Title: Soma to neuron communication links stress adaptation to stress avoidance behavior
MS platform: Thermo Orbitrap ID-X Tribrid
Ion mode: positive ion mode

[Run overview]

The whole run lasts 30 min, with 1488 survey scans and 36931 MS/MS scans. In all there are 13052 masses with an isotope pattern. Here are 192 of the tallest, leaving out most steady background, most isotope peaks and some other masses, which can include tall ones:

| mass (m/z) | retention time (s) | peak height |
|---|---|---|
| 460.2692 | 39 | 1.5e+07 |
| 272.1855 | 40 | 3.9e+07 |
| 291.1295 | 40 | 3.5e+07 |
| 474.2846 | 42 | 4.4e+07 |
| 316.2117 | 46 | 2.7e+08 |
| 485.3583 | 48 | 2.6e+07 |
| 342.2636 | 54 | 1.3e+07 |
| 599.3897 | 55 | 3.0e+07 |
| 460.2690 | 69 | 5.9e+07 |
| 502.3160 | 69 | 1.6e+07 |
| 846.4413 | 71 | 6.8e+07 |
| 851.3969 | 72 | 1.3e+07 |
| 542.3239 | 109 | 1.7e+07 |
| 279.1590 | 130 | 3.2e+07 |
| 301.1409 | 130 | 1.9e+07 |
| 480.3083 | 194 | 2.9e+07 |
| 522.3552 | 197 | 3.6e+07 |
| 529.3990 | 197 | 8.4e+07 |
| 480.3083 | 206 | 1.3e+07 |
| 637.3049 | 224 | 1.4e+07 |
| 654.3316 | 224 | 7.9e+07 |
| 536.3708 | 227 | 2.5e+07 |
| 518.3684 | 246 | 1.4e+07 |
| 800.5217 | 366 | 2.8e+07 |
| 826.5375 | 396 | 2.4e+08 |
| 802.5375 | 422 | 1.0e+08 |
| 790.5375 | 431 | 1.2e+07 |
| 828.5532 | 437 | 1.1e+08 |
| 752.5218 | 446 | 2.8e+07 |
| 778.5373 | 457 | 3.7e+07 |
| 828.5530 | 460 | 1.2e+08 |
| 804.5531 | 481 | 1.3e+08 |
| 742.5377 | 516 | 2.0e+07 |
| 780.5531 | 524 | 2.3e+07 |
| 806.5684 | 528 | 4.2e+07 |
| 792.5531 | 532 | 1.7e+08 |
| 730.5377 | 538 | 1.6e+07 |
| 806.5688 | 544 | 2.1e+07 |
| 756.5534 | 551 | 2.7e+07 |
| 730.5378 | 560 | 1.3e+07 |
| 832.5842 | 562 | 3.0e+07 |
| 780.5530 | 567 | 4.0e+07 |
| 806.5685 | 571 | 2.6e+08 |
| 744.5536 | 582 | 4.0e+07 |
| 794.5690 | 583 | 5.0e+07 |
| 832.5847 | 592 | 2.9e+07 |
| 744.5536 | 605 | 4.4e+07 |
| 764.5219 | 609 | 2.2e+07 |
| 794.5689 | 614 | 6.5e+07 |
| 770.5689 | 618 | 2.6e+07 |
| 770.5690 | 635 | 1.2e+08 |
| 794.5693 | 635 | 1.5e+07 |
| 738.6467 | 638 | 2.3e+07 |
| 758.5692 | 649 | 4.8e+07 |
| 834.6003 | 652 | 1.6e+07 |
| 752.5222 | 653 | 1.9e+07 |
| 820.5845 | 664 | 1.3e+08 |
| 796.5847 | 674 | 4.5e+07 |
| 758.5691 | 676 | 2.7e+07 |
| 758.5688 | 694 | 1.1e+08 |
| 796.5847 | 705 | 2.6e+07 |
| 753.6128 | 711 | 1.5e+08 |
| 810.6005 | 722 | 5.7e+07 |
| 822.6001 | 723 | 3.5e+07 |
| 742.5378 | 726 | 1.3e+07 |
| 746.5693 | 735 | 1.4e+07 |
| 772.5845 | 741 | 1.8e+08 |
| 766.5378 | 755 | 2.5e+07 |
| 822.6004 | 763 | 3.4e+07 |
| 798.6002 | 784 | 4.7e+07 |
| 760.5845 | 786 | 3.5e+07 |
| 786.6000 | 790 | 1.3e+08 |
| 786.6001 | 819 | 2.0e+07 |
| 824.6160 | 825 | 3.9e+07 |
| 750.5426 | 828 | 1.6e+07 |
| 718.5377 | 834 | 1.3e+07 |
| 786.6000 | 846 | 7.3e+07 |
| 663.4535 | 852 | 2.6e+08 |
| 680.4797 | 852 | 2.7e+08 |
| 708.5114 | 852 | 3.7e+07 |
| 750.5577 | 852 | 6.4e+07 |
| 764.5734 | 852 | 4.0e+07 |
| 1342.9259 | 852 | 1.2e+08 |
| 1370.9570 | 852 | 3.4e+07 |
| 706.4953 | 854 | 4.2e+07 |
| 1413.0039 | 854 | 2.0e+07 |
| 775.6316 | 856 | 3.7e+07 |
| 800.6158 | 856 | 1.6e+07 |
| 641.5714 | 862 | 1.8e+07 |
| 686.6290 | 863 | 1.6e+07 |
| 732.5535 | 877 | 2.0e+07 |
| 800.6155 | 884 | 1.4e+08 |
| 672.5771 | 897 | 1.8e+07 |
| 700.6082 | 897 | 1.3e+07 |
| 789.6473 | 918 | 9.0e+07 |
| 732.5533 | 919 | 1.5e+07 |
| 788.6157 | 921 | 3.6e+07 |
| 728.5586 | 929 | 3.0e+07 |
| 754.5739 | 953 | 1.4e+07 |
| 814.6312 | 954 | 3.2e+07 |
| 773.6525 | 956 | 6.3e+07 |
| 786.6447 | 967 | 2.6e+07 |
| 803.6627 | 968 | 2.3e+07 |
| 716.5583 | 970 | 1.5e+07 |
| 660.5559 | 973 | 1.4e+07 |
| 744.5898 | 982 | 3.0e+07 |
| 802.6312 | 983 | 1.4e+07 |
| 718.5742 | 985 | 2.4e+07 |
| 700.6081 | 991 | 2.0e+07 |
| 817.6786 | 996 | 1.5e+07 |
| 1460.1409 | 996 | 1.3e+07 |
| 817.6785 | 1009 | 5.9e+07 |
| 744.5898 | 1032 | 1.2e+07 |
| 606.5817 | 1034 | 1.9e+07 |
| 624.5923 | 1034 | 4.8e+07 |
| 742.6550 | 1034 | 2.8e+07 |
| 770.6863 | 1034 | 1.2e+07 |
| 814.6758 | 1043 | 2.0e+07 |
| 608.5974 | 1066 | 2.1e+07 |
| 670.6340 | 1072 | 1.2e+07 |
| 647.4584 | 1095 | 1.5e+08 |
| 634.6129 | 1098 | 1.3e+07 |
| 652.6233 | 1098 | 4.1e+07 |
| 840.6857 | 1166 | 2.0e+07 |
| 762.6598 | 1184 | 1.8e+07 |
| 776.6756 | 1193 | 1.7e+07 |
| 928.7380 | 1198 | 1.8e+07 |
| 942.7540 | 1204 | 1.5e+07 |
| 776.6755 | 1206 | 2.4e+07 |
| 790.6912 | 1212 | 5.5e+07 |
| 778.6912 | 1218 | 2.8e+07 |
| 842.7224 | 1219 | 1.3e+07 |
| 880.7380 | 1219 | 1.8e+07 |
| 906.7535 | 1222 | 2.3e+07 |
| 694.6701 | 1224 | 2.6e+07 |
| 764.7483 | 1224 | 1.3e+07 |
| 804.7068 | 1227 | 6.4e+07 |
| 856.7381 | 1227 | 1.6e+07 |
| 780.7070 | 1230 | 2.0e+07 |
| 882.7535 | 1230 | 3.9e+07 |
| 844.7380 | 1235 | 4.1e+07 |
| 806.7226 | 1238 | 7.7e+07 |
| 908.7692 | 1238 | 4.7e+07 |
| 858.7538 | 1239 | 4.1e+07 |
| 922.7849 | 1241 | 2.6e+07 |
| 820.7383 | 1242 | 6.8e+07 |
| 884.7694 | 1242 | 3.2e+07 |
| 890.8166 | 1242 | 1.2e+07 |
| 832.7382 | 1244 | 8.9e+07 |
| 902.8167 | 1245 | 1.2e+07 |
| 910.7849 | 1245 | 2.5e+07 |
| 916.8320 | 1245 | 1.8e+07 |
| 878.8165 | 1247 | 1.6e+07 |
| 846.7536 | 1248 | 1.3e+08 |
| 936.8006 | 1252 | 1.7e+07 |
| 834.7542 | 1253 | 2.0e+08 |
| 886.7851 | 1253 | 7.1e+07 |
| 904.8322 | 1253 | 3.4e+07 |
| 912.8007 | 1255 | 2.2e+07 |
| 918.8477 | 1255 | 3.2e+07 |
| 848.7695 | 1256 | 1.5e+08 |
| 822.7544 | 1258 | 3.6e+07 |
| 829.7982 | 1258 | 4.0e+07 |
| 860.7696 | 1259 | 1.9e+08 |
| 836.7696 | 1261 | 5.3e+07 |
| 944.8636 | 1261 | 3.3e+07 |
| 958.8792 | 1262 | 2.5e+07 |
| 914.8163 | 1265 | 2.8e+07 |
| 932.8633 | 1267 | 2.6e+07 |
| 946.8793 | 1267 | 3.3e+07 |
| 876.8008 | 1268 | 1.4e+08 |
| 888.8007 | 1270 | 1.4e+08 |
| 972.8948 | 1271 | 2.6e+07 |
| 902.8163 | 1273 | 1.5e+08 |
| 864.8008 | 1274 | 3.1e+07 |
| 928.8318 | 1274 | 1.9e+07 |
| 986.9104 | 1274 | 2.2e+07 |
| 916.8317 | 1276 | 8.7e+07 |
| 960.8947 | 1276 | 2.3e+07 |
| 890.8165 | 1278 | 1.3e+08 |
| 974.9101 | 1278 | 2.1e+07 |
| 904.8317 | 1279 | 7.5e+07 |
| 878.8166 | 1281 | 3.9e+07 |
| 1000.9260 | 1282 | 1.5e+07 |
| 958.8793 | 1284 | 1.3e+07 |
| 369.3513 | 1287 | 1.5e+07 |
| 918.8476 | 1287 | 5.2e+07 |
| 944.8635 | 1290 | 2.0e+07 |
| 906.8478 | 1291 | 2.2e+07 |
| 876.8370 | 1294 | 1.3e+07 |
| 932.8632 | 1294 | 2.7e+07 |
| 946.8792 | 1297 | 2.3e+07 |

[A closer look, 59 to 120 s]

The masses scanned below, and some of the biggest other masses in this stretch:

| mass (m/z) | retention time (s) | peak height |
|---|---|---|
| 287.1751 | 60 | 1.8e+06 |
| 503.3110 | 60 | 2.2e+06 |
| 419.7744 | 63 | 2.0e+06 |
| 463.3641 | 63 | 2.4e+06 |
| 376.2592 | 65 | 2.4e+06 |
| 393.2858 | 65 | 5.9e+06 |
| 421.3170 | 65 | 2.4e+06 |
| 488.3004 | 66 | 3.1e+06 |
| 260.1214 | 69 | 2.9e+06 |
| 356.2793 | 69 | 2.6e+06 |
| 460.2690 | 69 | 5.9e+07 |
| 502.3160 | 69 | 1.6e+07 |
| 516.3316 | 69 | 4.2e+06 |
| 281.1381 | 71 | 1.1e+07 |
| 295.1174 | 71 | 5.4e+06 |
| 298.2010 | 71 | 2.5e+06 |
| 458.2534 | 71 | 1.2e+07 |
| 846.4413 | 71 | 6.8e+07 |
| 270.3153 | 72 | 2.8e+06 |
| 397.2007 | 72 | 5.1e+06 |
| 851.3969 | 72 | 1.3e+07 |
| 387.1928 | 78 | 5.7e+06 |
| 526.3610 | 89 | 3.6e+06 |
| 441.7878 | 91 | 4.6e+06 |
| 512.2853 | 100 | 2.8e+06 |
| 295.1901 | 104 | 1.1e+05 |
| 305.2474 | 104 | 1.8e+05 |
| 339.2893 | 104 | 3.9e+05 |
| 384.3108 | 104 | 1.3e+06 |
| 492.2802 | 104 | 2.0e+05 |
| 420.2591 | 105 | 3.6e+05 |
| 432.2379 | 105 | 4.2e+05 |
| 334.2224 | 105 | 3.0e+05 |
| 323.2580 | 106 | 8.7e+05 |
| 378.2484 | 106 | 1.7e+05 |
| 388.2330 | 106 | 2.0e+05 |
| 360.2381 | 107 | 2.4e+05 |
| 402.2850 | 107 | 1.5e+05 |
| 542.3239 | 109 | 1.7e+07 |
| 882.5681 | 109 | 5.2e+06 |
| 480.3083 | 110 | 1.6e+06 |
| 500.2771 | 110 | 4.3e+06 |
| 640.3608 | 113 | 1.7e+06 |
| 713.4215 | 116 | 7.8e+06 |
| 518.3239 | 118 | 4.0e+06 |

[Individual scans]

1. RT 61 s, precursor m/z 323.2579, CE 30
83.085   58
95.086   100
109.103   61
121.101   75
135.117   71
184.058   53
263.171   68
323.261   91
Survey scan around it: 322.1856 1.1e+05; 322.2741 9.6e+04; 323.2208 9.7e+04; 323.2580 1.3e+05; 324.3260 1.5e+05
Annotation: Ion formula C20H35O3+; adduct and structure open. Confidence 0.98.
Structure candidates for C20H34O3 [M+H]+, most likely first:
- 5,5,7,9,13-pentamethyl-1-oxacyclohexadec-13-ene-2,6-dione, CC1=CCCOC(=O)CCC(C)(C)C(=O)C(C)CC(C)CCC1 (8%)
- Imbricatolic Acid, C=C1CCC2C(C)(C(=O)O)CCCC2(C)C1CCC(C)CCO (3%)
- something else (89%)
Peak formulas, by exact mass:
- m/z 83.085 C6H11+
- m/z 95.086 C7H11+
- m/z 121.101 C9H13+
- m/z 135.117 C10H15+

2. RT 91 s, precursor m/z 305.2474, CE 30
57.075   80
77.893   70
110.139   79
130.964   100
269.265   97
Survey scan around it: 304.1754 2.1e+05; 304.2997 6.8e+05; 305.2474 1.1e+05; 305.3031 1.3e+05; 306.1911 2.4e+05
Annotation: Ion formula C20H33O2+; adduct and structure open. Another ion of the same compound would help confirm this. The spectrum may be mixed.

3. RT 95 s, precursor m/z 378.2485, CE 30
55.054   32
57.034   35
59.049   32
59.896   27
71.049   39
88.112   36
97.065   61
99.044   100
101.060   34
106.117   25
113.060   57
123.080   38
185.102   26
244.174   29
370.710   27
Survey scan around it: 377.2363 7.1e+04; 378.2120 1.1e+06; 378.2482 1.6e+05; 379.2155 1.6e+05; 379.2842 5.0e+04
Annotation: Ion formula C18H36NO7+; adduct and structure open. Confidence 0.98.
Peak formulas, by exact mass:
- m/z 55.054 C4H7+
- m/z 57.034 C3H5O+
- m/z 59.049 C3H7O+
- m/z 71.049 C4H7O+
- m/z 97.065 C6H9O+
- m/z 99.044 C5H7O2+
- m/z 101.060 C5H9O2+
- m/z 113.060 C6H9O2+
- m/z 123.080 C8H11O+

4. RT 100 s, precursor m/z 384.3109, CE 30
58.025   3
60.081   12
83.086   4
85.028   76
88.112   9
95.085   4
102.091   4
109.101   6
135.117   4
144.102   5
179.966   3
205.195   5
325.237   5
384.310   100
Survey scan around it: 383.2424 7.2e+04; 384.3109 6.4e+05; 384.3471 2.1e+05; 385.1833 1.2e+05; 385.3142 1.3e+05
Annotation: acylcarnitine; CAR 15:1; C22H41NO4; [M+H]+.
Peak formulas, by exact mass:
- m/z 60.081 C3H10N+
- m/z 83.086 C6H11+
- m/z 85.028 C4H5O2+
- m/z 88.112 C5H14N+
- m/z 95.085 C7H11+
- m/z 102.091 C5H12NO+
- m/z 109.101 C8H13+
- m/z 135.117 C10H15+
- m/z 144.102 C7H14NO2+
- m/z 205.195 C15H25+
- m/z 325.237 C19H33O4+ (C3H9N lost)
- m/z 384.310 precursor

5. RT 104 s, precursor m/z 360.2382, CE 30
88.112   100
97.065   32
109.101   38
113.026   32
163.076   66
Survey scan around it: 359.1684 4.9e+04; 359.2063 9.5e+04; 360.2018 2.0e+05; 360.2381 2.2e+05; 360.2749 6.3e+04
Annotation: Best ion formula, uncertain: C18H34NO6+. A better scan would help confirm this. Confidence 0.71. The spectrum may be mixed.
Peak formulas, by exact mass:
- m/z 88.112 C5H14N+
- m/z 97.065 C6H9O+
- m/z 109.101 C8H13+

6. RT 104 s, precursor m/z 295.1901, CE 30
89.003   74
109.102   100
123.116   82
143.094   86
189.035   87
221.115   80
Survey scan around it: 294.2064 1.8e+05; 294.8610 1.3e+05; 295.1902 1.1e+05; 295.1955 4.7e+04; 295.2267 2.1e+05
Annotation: Best ion formula, uncertain: C17H27O4+. A better scan would help confirm this. Confidence 0.88. The spectrum may be mixed.
Peak formulas, by exact mass:
- m/z 109.102 C8H13+
- m/z 123.116 C9H15+

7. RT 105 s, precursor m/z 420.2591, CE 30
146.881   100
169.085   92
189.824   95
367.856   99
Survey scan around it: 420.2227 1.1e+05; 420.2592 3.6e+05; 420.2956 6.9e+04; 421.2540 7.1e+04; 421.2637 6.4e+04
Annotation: Best ion formula, uncertain: C20H38NO8+. A better scan would help confirm this. Some main peaks are unassigned, so the spectrum may be mixed.

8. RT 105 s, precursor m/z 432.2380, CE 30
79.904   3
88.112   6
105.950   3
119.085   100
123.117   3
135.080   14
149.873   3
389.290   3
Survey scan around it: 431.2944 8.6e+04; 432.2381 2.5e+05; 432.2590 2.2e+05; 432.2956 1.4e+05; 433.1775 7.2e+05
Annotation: Best ion formula, uncertain: C24H34NO6+. Confidence 0.65. The spectrum may be mixed.
Peak formulas, by exact mass:
- m/z 88.112 C5H14N+
- m/z 119.085 C9H11+
- m/z 135.080 C9H11O+

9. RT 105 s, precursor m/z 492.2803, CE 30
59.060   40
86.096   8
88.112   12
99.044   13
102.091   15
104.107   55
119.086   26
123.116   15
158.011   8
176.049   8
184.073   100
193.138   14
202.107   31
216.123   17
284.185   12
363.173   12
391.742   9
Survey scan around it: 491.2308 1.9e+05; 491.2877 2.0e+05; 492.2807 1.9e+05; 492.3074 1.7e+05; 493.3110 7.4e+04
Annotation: Low-mass fragments fit 123.116 C9H15+, 119.086 C9H11+, 104.107 C5H14NO+, 102.091 C5H12NO+, 99.044 C5H7O2+, 88.112 C5H14N+, 59.060 C2H7N2+. Often a marker: 104.107 (choline); isomers are possible. The spectrum may be mixed.

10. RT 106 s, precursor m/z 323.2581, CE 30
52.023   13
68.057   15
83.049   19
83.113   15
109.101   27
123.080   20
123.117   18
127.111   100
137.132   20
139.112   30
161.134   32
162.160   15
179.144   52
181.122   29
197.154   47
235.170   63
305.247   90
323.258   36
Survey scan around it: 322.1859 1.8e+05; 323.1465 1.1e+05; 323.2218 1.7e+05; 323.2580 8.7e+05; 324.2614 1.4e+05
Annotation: Ion formula C20H35O3+; adduct and structure open. Confidence 1.00.
Peak formulas, by exact mass:
- m/z 83.049 C5H7O+
- m/z 109.101 C8H13+
- m/z 123.080 C8H11O+
- m/z 123.117 C9H15+
- m/z 127.111 C8H15O+
- m/z 137.132 C10H17+
- m/z 139.112 C9H15O+
- m/z 179.144 C12H19O+
- m/z 181.122 C11H17O2+
- m/z 197.154 C12H21O2+
- m/z 235.170 C15H23O2+ (C5H12O lost)
- m/z 305.247 C20H33O2+ (H2O lost)
- m/z 323.258 precursor

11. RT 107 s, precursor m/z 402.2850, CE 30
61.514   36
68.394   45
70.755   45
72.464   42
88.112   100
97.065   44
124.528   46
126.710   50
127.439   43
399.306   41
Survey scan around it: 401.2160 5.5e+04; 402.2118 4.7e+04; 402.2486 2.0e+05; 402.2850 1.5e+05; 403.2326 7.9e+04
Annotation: Best ion formula, uncertain: C21H40NO6+. Some main peaks are unassigned, so the spectrum may be mixed. The spectrum may be mixed.

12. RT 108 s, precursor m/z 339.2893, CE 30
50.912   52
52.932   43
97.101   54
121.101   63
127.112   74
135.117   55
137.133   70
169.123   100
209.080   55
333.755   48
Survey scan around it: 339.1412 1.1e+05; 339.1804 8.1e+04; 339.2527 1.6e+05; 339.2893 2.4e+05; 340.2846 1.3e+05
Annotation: Best ion formula, uncertain: C21H39O3+. Confidence 0.78. The spectrum may be mixed.
Structure candidates for C21H38O3 [M+H]+, most likely first:
- Glycidyl oleate, CCCCCCCCC=CCCCCCCCC(=O)OCC1CO1 (25%)
- something else (75%)
Peak formulas, by exact mass:
- m/z 97.101 C7H13+
- m/z 121.101 C9H13+
- m/z 127.112 C8H15O+
- m/z 135.117 C10H15+
- m/z 137.133 C10H17+

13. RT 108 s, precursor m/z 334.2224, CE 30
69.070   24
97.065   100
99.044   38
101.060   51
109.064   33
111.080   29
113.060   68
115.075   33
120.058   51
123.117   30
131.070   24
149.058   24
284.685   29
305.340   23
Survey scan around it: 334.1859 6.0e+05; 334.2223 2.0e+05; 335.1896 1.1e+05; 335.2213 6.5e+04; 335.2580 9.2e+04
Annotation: Best ion formula, uncertain: C16H32NO6+. Confidence 0.73. The spectrum may be mixed.
Peak formulas, by exact mass:
- m/z 69.070 C5H9+
- m/z 97.065 C6H9O+
- m/z 99.044 C5H7O2+
- m/z 101.060 C5H9O2+
- m/z 109.064 C7H9O+
- m/z 111.080 C7H11O+
- m/z 113.060 C6H9O2+
- m/z 115.075 C6H11O2+
- m/z 120.058 C8H8O+•
- m/z 123.117 C9H15+
- m/z 131.070 C6H11O3+
- m/z 149.058 C9H9O2+

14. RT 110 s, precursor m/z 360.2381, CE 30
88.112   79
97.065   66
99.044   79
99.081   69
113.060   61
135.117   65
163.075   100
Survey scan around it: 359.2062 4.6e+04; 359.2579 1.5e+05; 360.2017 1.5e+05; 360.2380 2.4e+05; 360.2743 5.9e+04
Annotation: Best ion formula, uncertain: C18H34NO6+. A better scan would help confirm this. Confidence 0.89. The spectrum may be mixed.
Structure candidates for C18H33NO6 [M+H]+, most likely first:
- OCC1NC(C(O)CCCCC2CCCC3(CCCO3)O2)C(O)C1O (14%)
- something else (86%)
Peak formulas, by exact mass:
- m/z 88.112 C5H14N+
- m/z 97.065 C6H9O+
- m/z 99.044 C5H7O2+
- m/z 99.081 C6H11O+
- m/z 113.060 C6H9O2+
- m/z 135.117 C10H15+
- m/z 163.075 C10H11O2+

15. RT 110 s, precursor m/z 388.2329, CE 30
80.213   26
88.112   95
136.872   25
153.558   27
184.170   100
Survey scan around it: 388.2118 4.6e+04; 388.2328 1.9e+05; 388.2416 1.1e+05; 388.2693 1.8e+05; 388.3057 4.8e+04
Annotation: Best ion formula, uncertain: C19H34NO7+. Another ion of the same compound would help confirm this. Confidence 0.84. The spectrum may be mixed.
Peak formulas, by exact mass:
- m/z 88.112 C5H14N+
- m/z 184.170 C11H22NO+

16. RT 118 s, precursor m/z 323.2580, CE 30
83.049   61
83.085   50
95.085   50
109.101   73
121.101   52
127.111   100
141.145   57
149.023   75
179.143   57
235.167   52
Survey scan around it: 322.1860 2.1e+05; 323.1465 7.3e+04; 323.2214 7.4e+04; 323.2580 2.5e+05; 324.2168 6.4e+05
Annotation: Ion formula C20H35O3+; adduct and structure open. Confidence 0.98.
Peak formulas, by exact mass:
- m/z 83.049 C5H7O+
- m/z 83.085 C6H11+
- m/z 95.085 C7H11+
- m/z 109.101 C8H13+
- m/z 121.101 C9H13+
- m/z 127.111 C8H15O+
- m/z 179.143 C12H19O+

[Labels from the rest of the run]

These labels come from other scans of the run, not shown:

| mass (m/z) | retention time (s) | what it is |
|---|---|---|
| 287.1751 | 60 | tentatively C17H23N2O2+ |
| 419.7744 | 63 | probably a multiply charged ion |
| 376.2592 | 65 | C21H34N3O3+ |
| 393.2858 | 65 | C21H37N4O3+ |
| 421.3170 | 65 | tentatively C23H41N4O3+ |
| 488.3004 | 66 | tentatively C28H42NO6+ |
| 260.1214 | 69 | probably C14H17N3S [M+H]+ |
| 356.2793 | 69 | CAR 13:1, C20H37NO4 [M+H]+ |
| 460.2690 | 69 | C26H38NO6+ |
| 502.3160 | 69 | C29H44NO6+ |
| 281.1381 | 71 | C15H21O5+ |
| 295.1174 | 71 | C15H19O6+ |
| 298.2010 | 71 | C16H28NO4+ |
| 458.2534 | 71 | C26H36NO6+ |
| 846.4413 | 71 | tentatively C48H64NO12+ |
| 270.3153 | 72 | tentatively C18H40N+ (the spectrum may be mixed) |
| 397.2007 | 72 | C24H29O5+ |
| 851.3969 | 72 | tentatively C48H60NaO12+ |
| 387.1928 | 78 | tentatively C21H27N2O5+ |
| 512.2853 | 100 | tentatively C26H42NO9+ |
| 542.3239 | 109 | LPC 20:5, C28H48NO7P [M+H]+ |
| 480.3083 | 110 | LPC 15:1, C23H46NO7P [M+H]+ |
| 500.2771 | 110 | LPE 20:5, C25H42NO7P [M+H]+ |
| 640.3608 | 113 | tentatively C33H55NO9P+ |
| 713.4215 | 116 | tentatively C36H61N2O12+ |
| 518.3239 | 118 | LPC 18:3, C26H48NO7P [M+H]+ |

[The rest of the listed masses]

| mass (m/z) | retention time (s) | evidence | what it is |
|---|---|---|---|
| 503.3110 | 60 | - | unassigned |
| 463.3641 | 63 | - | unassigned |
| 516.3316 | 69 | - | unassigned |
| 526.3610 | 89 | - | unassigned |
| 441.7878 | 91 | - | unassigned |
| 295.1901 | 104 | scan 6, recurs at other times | tentatively C17H27O4+ (the spectrum may be mixed) (perhaps background, or a peak's tail) |
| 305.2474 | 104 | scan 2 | probably C20H33O2+ (the spectrum may be mixed) |
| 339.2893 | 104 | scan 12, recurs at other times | tentatively C21H39O3+ (the spectrum may be mixed) (perhaps background, or a peak's tail) |
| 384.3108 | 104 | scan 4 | CAR 15:1, C22H41NO4 [M+H]+ |
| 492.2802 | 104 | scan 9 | unassigned |
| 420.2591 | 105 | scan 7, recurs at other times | tentatively C20H38NO8+ (the spectrum may be mixed) (perhaps background, or a peak's tail) |
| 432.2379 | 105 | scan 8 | tentatively C24H34NO6+ (the spectrum may be mixed) |
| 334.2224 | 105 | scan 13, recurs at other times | tentatively C16H32NO6+ (the spectrum may be mixed) (perhaps background, or a peak's tail) |
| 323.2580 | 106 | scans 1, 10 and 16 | C20H35O3+ |
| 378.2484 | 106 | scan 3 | C18H36NO7+ |
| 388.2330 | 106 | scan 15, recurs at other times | tentatively C19H34NO7+ (the spectrum may be mixed) (perhaps background, or a peak's tail) |
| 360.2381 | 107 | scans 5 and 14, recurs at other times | tentatively C18H34NO6+ (the spectrum may be mixed) (perhaps background, or a peak's tail) |
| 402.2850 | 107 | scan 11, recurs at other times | tentatively C21H40NO6+ (the spectrum may be mixed) (perhaps background, or a peak's tail) |
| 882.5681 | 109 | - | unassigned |